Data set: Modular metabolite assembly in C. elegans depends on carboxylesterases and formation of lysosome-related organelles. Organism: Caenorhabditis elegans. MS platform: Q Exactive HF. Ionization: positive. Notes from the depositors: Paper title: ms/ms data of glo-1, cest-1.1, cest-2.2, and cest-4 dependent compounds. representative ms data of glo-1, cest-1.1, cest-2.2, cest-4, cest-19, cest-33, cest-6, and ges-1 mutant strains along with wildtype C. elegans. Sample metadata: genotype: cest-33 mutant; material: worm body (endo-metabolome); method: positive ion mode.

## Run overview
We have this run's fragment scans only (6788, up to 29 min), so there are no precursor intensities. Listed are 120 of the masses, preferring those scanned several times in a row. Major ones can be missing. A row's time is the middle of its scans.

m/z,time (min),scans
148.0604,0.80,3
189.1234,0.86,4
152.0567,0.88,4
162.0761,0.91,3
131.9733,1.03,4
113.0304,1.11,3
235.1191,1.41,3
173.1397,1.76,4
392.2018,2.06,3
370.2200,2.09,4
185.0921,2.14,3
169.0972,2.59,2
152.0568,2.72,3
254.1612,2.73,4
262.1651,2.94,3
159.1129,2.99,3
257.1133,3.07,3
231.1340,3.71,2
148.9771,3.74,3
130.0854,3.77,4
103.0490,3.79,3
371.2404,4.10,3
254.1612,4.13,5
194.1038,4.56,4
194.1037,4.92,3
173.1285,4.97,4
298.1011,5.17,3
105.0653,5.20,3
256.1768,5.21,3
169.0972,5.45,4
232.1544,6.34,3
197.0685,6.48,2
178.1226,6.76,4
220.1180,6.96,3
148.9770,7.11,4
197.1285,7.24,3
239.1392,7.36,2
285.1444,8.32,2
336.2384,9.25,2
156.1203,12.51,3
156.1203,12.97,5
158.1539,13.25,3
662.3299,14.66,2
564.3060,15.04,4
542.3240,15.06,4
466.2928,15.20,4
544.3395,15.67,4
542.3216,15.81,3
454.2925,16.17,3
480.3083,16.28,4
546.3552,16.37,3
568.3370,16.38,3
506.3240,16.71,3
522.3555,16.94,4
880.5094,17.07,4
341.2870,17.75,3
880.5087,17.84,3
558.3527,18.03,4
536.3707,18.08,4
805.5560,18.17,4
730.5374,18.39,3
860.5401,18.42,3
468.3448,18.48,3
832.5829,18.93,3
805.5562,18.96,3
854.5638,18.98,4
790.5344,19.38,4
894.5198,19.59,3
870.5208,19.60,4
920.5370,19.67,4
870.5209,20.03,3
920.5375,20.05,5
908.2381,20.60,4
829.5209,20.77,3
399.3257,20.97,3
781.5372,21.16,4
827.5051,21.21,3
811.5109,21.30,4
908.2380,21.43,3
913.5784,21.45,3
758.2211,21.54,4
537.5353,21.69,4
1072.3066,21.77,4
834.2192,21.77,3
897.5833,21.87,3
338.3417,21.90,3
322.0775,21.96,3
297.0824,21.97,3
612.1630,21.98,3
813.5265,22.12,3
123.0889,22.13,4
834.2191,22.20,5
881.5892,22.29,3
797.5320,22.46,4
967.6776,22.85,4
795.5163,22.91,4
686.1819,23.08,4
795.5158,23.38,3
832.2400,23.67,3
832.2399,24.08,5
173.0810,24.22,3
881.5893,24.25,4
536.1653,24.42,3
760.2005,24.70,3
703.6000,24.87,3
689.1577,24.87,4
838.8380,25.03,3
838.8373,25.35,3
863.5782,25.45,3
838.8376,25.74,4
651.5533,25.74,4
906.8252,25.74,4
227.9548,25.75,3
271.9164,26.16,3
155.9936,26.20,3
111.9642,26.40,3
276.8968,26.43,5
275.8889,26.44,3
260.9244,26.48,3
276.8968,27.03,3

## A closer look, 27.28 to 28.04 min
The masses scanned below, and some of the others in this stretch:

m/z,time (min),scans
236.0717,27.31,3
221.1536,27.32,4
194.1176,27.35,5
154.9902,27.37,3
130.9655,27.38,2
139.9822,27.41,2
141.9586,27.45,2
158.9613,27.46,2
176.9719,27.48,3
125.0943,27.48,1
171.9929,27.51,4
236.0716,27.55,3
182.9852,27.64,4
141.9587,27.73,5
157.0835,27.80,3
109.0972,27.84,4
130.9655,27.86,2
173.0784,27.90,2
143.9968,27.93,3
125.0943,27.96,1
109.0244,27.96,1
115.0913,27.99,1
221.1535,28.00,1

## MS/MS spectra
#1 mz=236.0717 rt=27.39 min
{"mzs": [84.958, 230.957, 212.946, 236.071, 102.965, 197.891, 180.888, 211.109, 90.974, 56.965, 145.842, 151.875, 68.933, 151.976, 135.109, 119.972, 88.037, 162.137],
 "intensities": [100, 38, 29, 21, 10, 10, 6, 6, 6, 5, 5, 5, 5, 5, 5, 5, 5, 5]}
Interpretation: Likely inorganic or metal-containing ion.

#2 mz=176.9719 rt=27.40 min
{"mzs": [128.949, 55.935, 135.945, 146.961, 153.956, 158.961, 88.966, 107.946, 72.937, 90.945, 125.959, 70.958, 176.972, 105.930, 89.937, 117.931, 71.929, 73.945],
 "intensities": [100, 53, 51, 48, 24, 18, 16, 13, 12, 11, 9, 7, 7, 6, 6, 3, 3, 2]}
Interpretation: Likely inorganic or metal-containing ion.

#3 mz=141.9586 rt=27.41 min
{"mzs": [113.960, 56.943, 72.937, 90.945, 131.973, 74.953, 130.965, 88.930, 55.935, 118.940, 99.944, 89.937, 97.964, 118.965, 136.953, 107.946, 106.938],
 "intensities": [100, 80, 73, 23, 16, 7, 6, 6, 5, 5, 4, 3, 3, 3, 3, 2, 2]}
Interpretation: Likely inorganic or metal-containing ion.

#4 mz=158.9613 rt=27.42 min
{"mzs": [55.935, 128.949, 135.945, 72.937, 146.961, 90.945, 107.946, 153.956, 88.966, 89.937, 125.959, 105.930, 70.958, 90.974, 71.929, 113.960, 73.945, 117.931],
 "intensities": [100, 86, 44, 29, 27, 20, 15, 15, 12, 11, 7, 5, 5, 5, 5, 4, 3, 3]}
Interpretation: Likely salt cluster ion.

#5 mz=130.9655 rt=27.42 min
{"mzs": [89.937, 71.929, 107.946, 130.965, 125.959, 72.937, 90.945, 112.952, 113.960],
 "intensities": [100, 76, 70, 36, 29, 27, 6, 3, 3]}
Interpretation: Likely inorganic or metal-containing ion.

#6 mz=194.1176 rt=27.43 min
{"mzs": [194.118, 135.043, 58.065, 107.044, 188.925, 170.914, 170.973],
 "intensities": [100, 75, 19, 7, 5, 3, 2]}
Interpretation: Tentatively (4-carboxyphenyl)methyl-trimethylazanium, C[N+](C)(C)Cc1ccc(C(=O)O)cc1 (C11H16NO2, [M]+).
Peak assignments:
  m/z 194.118 C11H16NO2+ (precursor)
  m/z 135.043 C8H7O2+ loss of C3H9N
  m/z 58.065 C3H8N+ loss of C8H8O2
Ranked candidates for C11H16NO2 [M]+:
  (4-carboxyphenyl)methyl-trimethylazanium, C[N+](C)(C)Cc1ccc(C(=O)O)cc1 0.58
  (3-carboxyphenyl)methyl-trimethylazanium, C[N+](C)(C)Cc1cccc(C(=O)O)c1 0.06
  other 0.36

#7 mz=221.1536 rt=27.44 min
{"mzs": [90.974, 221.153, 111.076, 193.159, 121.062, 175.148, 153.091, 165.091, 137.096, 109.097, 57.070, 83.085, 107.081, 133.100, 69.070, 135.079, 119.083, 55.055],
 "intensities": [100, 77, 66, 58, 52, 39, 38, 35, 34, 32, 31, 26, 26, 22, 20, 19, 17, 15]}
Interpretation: Ion formula probably C14H21O2+. This spectrum alone may not be enough to confirm it.

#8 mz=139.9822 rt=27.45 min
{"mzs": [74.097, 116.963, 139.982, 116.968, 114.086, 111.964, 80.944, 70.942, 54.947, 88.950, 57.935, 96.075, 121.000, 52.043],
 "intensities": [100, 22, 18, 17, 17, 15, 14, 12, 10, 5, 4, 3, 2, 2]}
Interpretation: Likely inorganic or metal-containing ion.

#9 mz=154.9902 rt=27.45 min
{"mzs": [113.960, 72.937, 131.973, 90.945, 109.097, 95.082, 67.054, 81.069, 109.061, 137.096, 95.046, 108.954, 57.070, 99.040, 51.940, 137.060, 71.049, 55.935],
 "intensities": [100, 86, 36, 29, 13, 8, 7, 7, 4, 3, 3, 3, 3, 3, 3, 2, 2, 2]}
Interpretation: Likely inorganic or metal-containing ion.

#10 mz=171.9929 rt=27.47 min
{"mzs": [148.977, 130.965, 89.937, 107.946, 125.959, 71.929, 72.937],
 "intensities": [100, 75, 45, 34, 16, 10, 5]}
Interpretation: Likely inorganic or metal-containing ion.

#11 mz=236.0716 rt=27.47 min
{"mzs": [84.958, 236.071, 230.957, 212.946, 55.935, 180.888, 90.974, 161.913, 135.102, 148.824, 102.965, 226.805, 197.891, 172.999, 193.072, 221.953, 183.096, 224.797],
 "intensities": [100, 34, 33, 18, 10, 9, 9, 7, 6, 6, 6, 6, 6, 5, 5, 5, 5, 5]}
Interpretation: Likely inorganic or metal-containing ion.

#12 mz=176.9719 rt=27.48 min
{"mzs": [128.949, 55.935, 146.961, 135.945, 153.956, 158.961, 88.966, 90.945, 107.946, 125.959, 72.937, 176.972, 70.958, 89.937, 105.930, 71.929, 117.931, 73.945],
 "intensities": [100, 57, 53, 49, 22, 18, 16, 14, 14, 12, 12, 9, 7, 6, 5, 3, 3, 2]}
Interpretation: Likely inorganic or metal-containing ion.

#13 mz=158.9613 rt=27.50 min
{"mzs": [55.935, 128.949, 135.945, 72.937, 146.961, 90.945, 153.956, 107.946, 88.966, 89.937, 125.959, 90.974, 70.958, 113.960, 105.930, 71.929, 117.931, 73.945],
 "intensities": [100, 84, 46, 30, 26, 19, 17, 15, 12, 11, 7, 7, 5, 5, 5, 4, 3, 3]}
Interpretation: Likely inorganic or metal-containing ion.

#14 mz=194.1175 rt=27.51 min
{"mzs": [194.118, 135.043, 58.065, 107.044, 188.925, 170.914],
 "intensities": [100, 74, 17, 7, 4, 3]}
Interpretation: Tentatively (4-carboxyphenyl)methyl-trimethylazanium, C[N+](C)(C)Cc1ccc(C(=O)O)cc1 (C11H16NO2, [M]+).
Peak assignments:
  m/z 194.118 C11H16NO2+ (precursor)
  m/z 135.043 C8H7O2+ loss of C3H9N
  m/z 58.065 C3H8N+ loss of C8H8O2
Ranked candidates for C11H16NO2 [M]+:
  (4-carboxyphenyl)methyl-trimethylazanium, C[N+](C)(C)Cc1ccc(C(=O)O)cc1 0.58
  (3-carboxyphenyl)methyl-trimethylazanium, C[N+](C)(C)Cc1cccc(C(=O)O)c1 0.06
  other 0.36

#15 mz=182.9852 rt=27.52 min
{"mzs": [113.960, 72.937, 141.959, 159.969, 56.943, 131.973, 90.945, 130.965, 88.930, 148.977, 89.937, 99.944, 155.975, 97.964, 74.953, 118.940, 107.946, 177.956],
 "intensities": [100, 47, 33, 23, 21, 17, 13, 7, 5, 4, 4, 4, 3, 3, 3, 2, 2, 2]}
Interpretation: Likely inorganic or metal-containing ion.

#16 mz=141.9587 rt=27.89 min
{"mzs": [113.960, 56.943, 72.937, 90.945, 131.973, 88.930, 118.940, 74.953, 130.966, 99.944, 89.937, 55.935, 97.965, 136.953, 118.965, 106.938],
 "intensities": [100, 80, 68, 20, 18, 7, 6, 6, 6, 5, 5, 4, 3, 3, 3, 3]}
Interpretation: Likely inorganic or metal-containing ion.

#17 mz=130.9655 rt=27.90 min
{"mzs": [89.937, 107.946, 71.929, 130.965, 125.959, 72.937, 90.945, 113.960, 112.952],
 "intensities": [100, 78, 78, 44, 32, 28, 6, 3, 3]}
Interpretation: Likely inorganic or metal-containing ion.

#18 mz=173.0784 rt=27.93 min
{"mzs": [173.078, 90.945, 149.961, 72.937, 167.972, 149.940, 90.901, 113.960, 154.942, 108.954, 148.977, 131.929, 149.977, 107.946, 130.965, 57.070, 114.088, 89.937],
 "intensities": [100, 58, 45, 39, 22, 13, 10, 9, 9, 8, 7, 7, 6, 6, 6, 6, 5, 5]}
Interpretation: Ion formula probably C6H14NaO4+. This spectrum alone may not be enough to confirm it. Much of the strong signal is not assigned to this ion.

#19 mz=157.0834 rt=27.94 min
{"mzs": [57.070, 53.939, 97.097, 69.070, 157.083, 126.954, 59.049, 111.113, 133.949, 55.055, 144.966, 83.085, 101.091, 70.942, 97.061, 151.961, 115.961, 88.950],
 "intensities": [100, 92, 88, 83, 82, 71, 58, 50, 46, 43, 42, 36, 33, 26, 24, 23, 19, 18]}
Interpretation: Ion formula probably C6H14NaO3+. This spectrum alone may not be enough to confirm it. Much of the strong signal is not assigned to this ion.

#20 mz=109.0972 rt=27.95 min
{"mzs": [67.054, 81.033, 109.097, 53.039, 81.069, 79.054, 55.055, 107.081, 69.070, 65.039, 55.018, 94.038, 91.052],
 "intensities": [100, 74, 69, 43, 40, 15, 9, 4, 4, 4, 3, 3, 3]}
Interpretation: Formula: undetermined. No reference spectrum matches.

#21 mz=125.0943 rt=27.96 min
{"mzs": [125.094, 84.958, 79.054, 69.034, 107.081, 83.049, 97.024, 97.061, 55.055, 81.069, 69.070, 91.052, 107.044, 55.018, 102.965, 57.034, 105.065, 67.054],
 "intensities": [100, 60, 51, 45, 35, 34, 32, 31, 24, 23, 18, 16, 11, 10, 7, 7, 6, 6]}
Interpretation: Low-mass fragments fit 83.049 C5H7O+, 81.069 C6H9+. Formula: undetermined. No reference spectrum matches.

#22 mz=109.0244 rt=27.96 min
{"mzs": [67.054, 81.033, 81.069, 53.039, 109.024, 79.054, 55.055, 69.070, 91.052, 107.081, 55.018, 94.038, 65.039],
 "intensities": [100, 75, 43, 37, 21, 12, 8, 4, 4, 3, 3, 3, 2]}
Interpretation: Formula: undetermined. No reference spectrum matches.

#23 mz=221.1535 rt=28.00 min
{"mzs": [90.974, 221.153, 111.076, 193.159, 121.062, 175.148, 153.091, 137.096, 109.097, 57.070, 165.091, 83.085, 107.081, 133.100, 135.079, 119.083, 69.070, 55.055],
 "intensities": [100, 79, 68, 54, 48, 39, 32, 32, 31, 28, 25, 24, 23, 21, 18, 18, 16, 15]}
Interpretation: Ion formula probably C14H21O2+. This spectrum alone may not be enough to confirm it.

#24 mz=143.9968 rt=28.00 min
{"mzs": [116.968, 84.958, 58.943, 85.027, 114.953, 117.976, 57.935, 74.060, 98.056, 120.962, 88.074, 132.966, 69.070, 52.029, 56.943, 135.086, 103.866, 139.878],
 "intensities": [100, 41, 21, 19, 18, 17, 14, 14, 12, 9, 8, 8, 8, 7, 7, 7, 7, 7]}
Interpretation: Likely inorganic or metal-containing ion.

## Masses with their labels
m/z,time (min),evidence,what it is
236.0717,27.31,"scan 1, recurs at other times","probably an inorganic or metal-containing ion (perhaps background, or a peak's tail)"
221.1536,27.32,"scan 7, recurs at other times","tentatively C14H21O2+ (perhaps background, or a peak's tail)"
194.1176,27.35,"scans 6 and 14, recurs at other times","tentatively (4-carboxyphenyl)methyl-trimethylazanium, C11H16NO2 [M]+, usually a lab contaminant (perhaps background, or a peak's tail)"
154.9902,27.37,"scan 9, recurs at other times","probably an inorganic or metal-containing ion (perhaps background, or a peak's tail)"
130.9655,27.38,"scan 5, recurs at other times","probably an inorganic or metal-containing ion (perhaps background, or a peak's tail)"
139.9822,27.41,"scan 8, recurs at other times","probably an inorganic or metal-containing ion (perhaps background, or a peak's tail)"
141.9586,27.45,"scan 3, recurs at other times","probably an inorganic or metal-containing ion (perhaps background, or a peak's tail)"
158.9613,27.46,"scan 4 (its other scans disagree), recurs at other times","probably a salt cluster ion (perhaps background, or a peak's tail)"
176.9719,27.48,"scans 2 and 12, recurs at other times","probably an inorganic or metal-containing ion (perhaps background, or a peak's tail)"
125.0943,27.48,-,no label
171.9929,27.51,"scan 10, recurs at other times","probably an inorganic or metal-containing ion (perhaps background, or a peak's tail)"
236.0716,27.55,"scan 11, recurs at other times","probably an inorganic or metal-containing ion (perhaps background, or a peak's tail)"
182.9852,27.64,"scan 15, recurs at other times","probably an inorganic or metal-containing ion (perhaps background, or a peak's tail)"
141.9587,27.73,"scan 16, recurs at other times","probably an inorganic or metal-containing ion (perhaps background, or a peak's tail)"
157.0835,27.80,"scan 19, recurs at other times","tentatively C6H14NaO3+ (the spectrum may be mixed) (perhaps background, or a peak's tail)"
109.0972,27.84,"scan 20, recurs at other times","no label (perhaps background, or a peak's tail)"
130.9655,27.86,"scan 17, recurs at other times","probably an inorganic or metal-containing ion (perhaps background, or a peak's tail)"
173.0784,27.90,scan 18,tentatively C6H14NaO4+ (the spectrum may be mixed)
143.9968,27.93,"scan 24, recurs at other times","probably an inorganic or metal-containing ion (perhaps background, or a peak's tail)"
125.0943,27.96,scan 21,no label
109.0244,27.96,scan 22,no label
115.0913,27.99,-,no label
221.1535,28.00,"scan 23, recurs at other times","tentatively C14H21O2+ (perhaps background, or a peak's tail)"